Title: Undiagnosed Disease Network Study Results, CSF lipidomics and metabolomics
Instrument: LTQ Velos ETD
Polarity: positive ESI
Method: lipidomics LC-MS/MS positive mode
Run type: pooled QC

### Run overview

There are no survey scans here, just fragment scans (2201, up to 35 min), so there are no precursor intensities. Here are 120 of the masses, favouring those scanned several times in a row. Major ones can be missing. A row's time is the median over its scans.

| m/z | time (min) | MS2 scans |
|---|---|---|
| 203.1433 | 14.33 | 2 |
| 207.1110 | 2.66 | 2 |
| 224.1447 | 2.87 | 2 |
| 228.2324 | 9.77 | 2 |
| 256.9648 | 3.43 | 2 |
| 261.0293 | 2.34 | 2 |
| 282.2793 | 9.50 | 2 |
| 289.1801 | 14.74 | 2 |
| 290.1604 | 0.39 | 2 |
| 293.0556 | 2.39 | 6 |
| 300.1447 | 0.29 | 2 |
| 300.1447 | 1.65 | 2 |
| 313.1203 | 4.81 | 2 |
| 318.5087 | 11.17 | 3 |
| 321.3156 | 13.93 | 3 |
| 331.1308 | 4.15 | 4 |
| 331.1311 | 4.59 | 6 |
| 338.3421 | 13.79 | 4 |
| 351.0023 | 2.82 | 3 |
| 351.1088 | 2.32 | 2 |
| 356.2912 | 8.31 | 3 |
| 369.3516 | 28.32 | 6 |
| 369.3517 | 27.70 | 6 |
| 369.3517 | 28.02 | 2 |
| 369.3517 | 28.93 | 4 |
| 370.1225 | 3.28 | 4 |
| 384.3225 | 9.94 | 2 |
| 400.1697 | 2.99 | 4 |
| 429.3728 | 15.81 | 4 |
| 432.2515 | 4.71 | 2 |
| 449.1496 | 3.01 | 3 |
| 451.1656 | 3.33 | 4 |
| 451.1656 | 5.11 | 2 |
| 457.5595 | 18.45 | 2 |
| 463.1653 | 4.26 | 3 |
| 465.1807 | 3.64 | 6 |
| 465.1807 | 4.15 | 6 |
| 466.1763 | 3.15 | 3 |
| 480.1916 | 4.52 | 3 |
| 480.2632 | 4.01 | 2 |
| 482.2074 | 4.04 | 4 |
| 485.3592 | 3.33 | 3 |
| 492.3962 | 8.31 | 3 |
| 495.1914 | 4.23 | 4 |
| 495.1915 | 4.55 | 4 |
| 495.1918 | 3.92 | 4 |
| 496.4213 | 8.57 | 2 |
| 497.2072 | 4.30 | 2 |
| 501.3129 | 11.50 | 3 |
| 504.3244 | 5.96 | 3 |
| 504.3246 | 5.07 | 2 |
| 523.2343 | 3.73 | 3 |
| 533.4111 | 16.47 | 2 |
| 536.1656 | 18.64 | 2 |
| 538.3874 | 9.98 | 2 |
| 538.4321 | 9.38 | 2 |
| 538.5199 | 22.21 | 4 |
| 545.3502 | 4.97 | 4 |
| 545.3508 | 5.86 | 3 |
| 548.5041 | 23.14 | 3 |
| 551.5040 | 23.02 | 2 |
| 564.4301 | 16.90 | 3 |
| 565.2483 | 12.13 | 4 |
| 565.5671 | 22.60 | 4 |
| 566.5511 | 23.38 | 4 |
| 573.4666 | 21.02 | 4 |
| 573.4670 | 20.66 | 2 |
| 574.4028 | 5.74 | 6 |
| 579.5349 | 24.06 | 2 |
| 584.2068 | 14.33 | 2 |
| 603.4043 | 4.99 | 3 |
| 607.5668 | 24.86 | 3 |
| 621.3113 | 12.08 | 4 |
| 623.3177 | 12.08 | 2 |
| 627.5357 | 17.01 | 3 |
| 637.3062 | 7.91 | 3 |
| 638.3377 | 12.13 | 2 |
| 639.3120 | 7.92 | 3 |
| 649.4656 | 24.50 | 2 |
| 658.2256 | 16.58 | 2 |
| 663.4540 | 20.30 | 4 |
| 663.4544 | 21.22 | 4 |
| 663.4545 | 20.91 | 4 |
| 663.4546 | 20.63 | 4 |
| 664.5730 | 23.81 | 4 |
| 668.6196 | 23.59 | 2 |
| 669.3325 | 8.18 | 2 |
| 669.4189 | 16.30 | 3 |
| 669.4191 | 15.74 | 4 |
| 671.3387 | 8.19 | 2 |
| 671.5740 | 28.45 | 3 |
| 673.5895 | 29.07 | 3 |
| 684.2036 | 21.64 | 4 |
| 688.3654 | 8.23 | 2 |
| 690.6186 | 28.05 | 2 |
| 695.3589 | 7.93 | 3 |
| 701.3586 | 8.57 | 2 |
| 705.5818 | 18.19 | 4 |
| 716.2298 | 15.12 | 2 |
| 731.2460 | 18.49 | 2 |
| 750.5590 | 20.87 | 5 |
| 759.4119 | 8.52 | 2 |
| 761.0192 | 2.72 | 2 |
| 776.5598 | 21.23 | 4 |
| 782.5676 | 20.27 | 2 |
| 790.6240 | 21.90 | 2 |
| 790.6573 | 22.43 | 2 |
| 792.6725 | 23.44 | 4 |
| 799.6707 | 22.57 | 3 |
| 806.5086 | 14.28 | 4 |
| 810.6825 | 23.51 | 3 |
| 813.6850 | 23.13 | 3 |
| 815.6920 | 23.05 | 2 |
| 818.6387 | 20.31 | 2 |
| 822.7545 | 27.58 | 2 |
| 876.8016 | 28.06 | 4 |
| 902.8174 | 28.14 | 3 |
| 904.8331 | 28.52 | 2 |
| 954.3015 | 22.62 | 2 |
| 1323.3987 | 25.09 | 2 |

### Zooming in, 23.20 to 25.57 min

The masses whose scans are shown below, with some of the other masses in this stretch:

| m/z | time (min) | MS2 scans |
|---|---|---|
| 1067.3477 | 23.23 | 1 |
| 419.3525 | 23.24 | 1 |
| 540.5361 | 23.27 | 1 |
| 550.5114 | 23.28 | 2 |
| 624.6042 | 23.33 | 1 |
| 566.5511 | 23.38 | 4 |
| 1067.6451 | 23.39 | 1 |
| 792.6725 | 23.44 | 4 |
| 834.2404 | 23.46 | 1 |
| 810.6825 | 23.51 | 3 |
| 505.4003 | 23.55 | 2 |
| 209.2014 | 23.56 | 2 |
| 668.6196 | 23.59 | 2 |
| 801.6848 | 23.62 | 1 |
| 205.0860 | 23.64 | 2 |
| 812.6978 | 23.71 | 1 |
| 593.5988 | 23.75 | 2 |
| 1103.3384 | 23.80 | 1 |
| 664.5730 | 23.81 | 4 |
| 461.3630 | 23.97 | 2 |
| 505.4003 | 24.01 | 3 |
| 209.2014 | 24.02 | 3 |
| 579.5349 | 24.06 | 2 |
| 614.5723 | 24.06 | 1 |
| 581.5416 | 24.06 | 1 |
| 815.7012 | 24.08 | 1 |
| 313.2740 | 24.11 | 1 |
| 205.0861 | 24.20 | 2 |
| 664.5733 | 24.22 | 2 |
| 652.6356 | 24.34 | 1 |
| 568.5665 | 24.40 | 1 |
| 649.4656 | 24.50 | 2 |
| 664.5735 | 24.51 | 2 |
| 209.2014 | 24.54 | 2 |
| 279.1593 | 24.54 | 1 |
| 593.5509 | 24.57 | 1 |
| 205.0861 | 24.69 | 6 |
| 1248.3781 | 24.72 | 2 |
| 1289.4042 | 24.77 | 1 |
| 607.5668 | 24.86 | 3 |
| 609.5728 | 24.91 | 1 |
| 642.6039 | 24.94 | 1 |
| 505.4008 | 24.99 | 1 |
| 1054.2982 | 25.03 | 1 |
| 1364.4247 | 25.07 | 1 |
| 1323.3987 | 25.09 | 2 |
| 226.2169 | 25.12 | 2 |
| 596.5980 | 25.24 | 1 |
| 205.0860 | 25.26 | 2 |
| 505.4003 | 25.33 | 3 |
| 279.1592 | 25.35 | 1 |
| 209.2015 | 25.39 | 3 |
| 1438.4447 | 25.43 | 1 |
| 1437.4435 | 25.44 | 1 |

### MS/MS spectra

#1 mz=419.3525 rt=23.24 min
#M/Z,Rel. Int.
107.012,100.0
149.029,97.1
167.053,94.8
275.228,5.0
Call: Tentative composition C27H47O3+. Much of the strong signal is not assigned to this ion.

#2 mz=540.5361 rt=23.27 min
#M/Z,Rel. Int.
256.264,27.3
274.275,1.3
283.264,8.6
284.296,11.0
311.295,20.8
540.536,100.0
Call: Ion formula C34H70NO3+; adduct and structure open.
Assigned peaks: m/z 256.264 C16H34NO+; m/z 274.275 C16H36NO2+; m/z 283.264 C18H35O2+; m/z 284.296 C18H38NO+; m/z 311.295 C20H39O2+; m/z 540.536 precursor

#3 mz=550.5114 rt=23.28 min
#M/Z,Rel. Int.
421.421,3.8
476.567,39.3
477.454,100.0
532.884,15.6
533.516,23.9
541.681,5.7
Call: Tentative composition C35H66NO3+. Likely class: Fatty Acyls. What was isolated is the M+2 isotope of that ion.

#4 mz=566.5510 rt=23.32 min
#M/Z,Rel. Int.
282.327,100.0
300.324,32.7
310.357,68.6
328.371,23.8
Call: Tentative composition C36H72NO3+. A better scan would help confirm this.

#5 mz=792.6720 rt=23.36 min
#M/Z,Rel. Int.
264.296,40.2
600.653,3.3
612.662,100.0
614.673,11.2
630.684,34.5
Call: Ion formula C48H90NO7+; adduct and structure open. A better scan would help confirm this.

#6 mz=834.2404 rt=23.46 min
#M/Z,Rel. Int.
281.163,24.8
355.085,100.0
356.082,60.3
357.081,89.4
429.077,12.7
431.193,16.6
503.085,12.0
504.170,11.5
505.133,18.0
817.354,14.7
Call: Likely siloxane background ion. A better scan would help confirm this.

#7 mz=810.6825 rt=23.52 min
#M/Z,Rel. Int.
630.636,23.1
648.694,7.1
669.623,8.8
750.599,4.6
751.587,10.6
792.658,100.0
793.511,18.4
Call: Tentative composition C48H92NO8+. A better scan would help confirm this. Much of the strong signal is not assigned to this ion.

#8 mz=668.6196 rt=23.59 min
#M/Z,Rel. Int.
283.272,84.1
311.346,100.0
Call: Tentative composition C41H82NO5+. A better scan would help confirm this. Much of the strong signal is not assigned to this ion.

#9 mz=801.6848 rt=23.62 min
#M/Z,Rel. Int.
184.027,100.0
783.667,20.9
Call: Tentative composition C46H94N2O6P+.

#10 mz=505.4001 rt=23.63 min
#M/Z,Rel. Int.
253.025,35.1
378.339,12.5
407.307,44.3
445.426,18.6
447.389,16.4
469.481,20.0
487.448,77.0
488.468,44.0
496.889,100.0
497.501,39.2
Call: Tentative composition C30H53N2O4+. A better scan would help confirm this.

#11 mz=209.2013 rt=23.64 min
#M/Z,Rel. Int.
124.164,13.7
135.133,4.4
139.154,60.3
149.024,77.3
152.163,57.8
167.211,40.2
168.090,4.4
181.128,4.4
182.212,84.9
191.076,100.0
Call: Ion formula C13H25N2+; adduct and structure open. A better scan would help confirm this.

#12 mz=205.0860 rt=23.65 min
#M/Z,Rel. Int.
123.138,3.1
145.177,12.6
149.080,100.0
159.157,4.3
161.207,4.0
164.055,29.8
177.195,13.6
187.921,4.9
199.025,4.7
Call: Ion formula C12H13O3+; adduct and structure open. A better scan would help confirm this. Much of the strong signal is not assigned to this ion.

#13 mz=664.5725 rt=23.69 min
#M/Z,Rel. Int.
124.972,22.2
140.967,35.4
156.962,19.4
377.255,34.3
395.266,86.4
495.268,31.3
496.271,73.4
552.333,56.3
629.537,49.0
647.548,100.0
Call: Neutral losses: NH3 to 647.548, H2O + NH3 to 629.537. No formula scored well. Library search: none.

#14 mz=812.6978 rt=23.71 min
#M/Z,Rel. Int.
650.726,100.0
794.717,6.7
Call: Tentative composition C48H94NO8+.

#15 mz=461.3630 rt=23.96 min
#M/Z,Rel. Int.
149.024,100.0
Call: C29H49O4+; most likely C29H48O4 as [M+H]+. No structure assigned. Likely class: Benzene and substituted derivatives.
Candidates for C29H48O4 [M+H]+, with the chance of each: 1-O-decyl 2-O-undecyl benzene-1,2-dicarboxylate, CCCCCCCCCCCOC(=O)c1ccccc1C(=O)OCCCCCCCCCC 16%; 2-henicosoxycarbonylbenzoic acid, CCCCCCCCCCCCCCCCCCCCCOC(=O)c1ccccc1C(=O)O 10%; 2-O-heptan-2-yl 1-O-tetradecyl benzene-1,2-dicarboxylate, CCCCCCCCCCCCCCOC(=O)c1ccccc1C(=O)OC(C)CCCCC 3%; none of these 71%
Assigned peaks: m/z 149.024 C8H5O3+

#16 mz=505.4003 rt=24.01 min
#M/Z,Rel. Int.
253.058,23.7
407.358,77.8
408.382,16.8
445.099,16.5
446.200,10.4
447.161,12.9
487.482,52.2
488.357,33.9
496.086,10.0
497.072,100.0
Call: Tentative composition C30H53N2O4+. A better scan would help confirm this.

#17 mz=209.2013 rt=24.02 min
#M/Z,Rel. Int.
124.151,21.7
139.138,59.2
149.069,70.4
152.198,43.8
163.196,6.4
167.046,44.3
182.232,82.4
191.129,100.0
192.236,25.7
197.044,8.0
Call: Ion formula C13H25N2+; adduct and structure open. A better scan would help confirm this.

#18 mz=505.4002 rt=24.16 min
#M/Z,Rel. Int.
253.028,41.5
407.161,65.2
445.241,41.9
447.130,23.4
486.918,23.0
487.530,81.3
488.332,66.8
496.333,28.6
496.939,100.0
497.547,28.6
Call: Tentative composition C30H53N2O4+. A better scan would help confirm this.

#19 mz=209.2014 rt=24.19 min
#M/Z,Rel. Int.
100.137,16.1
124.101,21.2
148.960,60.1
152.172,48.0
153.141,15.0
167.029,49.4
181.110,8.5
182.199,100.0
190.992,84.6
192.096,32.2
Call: Ion formula C13H25N2+; adduct and structure open. A better scan would help confirm this.

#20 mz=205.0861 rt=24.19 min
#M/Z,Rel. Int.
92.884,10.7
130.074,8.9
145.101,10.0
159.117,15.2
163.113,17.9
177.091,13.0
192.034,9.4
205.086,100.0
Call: Tentative composition C12H13O3+. A better scan would help confirm this.

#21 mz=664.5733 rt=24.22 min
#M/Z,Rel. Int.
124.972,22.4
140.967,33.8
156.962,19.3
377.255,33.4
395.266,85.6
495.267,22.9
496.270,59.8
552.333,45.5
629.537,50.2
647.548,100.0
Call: Likely inorganic or metal-containing ion. A better scan would help confirm this.

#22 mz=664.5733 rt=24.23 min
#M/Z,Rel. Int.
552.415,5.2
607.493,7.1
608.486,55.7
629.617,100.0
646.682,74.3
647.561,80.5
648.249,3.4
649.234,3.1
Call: Likely inorganic or metal-containing ion.

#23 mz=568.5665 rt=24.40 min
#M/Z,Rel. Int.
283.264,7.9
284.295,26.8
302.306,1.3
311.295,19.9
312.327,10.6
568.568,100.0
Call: Ion formula C36H74NO3+; adduct and structure open. Likely class: Fatty Acyls.
Assigned peaks: m/z 283.264 C18H35O2+; m/z 284.295 C18H38NO+; m/z 302.306 C18H40NO2+; m/z 311.295 C20H39O2+; m/z 312.327 C20H42NO+; m/z 568.568 precursor

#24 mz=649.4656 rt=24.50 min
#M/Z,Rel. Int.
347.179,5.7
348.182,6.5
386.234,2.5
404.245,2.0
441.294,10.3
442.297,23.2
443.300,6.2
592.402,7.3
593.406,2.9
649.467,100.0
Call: Tentative composition C42H64O3P+. What was isolated is the M+2 isotope of that ion.

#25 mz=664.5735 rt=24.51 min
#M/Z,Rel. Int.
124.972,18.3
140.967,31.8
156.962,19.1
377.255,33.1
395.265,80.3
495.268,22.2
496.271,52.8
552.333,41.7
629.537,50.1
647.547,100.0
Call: Neutral losses: NH3 to 647.547, H2O + NH3 to 629.537. No formula scored well. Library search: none.

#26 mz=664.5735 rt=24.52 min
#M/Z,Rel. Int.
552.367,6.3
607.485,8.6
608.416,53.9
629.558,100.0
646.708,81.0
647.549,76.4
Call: Likely inorganic or metal-containing ion.

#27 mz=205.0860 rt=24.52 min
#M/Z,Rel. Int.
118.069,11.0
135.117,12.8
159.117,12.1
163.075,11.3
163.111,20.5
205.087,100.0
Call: Tentative composition C12H13O3+.

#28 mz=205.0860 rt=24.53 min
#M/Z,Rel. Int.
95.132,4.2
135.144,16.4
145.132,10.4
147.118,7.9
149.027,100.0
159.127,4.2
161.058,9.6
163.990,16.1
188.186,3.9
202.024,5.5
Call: Tentative composition C12H13O3+. A better scan would help confirm this. Much of the strong signal is not assigned to this ion.

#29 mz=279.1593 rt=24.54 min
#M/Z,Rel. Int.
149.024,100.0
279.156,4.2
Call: C16H23O4+; most likely C16H22O4 as [M+H]+. No structure assigned. Likely class: Benzene and substituted derivatives. A better scan would help confirm this.
Candidates for C16H22O4 [M+H]+, with the chance of each: Dibutyl phthalate, CCCCOC(=O)c1ccccc1C(=O)OCCCC 31%; Diisobutyl phthalate, CC(C)COC(=O)c1ccccc1C(=O)OCC(C)C 7%; Octyl hydrogen phthalate, CCCCCCCCOC(=O)c1ccccc1C(=O)O 5%; none of these 57%
Assigned peaks: m/z 149.024 C8H5O3+

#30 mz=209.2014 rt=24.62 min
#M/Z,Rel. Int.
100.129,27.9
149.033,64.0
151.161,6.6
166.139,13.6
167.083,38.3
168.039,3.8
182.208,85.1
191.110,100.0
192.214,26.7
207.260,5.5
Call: Ion formula C13H25N2+; adduct and structure open. A better scan would help confirm this.

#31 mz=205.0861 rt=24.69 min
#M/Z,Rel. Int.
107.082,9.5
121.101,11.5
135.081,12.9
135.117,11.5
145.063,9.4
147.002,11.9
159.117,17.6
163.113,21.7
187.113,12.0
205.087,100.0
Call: Tentative composition C12H13O3+.

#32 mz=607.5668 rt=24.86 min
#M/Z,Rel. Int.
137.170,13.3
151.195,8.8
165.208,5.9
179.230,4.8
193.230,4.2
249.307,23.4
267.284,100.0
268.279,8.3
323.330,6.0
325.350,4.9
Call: Ion formula C39H75O4+; adduct and structure open. A better scan would help confirm this.

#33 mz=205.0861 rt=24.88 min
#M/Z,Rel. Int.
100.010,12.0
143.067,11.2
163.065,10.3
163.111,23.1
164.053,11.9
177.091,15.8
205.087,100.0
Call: Tentative composition C12H13O3+. A better scan would help confirm this.

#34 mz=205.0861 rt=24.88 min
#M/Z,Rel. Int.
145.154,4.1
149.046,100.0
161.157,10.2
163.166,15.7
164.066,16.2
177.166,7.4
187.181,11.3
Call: Likely siloxane background ion.

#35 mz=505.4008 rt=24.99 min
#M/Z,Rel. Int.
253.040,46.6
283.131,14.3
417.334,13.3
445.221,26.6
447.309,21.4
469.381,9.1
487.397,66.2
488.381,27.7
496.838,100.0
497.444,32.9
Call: Tentative composition C30H53N2O4+.

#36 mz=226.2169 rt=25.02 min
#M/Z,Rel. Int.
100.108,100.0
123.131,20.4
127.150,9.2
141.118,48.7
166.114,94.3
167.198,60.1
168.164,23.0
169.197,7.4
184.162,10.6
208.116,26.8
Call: Tentative composition C14H28NO+. A better scan would help confirm this. Much of the strong signal is not assigned to this ion.

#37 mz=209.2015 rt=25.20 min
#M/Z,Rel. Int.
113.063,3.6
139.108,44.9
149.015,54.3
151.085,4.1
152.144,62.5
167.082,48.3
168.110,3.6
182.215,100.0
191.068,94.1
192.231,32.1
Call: Ion formula C13H25N2+; adduct and structure open. A better scan would help confirm this.

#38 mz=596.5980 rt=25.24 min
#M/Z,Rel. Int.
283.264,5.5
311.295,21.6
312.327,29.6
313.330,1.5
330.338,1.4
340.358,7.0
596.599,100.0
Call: Ion formula C38H78NO3+; adduct and structure open.
Assigned peaks: m/z 283.264 C18H35O2+; m/z 311.295 C20H39O2+; m/z 312.327 C20H42NO+; m/z 330.338 C20H44NO2+; m/z 340.358 C22H46NO+; m/z 596.599 precursor

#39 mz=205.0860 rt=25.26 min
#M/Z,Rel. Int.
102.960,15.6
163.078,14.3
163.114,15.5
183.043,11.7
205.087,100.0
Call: Tentative composition C12H13O3+. A better scan would help confirm this.

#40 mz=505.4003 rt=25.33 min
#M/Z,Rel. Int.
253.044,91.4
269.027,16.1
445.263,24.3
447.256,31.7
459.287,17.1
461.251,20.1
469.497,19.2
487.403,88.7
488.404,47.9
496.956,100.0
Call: Tentative composition C30H53N2O4+. A better scan would help confirm this.

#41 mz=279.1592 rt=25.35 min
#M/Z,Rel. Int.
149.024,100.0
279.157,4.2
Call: C16H23O4+; most likely C16H22O4 as [M+H]+. No structure assigned. Likely class: Benzene and substituted derivatives.
Assigned peaks: m/z 149.024 C8H5O3+; m/z 279.157 precursor

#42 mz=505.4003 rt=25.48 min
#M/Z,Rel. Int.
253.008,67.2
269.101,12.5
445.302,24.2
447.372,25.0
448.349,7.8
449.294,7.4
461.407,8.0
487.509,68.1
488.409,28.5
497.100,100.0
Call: Tentative composition C30H53N2O4+. A better scan would help confirm this.

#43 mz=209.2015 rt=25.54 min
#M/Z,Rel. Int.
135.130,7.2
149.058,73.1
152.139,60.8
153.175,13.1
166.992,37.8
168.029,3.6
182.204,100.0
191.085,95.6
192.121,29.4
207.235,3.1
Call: Ion formula C13H25N2+; adduct and structure open. A better scan would help confirm this.

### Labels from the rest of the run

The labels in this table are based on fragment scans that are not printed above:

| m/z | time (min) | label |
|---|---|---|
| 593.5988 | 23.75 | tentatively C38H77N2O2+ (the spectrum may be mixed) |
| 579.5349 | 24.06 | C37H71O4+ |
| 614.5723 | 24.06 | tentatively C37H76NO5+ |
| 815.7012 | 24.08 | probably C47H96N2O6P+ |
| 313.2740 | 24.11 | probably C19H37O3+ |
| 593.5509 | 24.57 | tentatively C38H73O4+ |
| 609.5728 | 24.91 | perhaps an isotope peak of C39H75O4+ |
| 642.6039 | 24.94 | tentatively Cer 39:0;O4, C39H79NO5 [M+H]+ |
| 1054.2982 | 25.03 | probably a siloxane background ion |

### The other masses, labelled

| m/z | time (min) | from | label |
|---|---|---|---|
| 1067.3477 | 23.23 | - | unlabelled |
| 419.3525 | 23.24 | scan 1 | tentatively C27H47O3+ (the spectrum may be mixed) |
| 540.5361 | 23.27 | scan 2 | C34H70NO3+ |
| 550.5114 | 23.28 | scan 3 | perhaps an isotope peak of C35H66NO3+ |
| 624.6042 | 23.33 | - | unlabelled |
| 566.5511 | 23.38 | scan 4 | tentatively C36H72NO3+ |
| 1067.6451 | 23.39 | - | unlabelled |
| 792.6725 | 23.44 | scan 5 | probably C48H90NO7+ |
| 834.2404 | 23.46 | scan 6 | probably a siloxane background ion |
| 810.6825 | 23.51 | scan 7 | tentatively C48H92NO8+ (the spectrum may be mixed) |
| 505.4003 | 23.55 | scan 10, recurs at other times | tentatively C30H53N2O4+ (perhaps background, or a peak's tail) |
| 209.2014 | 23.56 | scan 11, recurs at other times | probably C13H25N2+ (perhaps background, or a peak's tail) |
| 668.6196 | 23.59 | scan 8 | tentatively C41H82NO5+ (the spectrum may be mixed) |
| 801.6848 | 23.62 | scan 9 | tentatively C46H94N2O6P+ |
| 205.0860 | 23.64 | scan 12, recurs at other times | probably C12H13O3+ (the spectrum may be mixed) (perhaps background, or a peak's tail) |
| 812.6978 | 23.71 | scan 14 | tentatively C48H94NO8+ |
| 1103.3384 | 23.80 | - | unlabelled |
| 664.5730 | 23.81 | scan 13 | unlabelled |
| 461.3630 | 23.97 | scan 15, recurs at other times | probably C29H48O4 [M+H]+ (perhaps background, or a peak's tail) |
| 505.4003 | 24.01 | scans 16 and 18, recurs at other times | tentatively C30H53N2O4+ (perhaps background, or a peak's tail) |
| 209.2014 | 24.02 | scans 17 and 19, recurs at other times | probably C13H25N2+ (perhaps background, or a peak's tail) |
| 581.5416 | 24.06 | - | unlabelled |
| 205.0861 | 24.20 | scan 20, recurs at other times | tentatively C12H13O3+ (perhaps background, or a peak's tail) |
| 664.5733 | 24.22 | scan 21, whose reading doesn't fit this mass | unlabelled |
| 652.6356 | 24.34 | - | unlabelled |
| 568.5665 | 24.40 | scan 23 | C36H74NO3+ |
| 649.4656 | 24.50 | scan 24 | perhaps an isotope peak of C42H64O3P+ |
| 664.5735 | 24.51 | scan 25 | unlabelled |
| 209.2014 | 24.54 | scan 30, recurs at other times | probably C13H25N2+ (perhaps background, or a peak's tail) |
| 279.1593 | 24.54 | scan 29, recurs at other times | probably C16H22O4 [M+H]+ (perhaps background, or a peak's tail) |
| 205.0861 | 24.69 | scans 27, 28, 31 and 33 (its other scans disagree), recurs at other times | tentatively C12H13O3+ (perhaps background, or a peak's tail) |
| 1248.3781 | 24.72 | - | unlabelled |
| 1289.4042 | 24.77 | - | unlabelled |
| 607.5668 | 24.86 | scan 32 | probably C39H75O4+ |
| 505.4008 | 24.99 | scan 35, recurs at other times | tentatively C30H53N2O4+ (perhaps background, or a peak's tail) |
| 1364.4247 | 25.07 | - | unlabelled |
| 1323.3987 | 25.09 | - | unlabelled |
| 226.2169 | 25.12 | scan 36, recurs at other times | tentatively C14H28NO+ (the spectrum may be mixed) (perhaps background, or a peak's tail) |
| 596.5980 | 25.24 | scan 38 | C38H78NO3+ |
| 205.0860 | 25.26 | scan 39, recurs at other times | tentatively C12H13O3+ (perhaps background, or a peak's tail) |
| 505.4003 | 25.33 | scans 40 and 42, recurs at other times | tentatively C30H53N2O4+ (perhaps background, or a peak's tail) |
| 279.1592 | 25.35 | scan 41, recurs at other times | probably C16H22O4 [M+H]+ (perhaps background, or a peak's tail) |
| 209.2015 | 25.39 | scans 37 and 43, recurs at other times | probably C13H25N2+ (perhaps background, or a peak's tail) |
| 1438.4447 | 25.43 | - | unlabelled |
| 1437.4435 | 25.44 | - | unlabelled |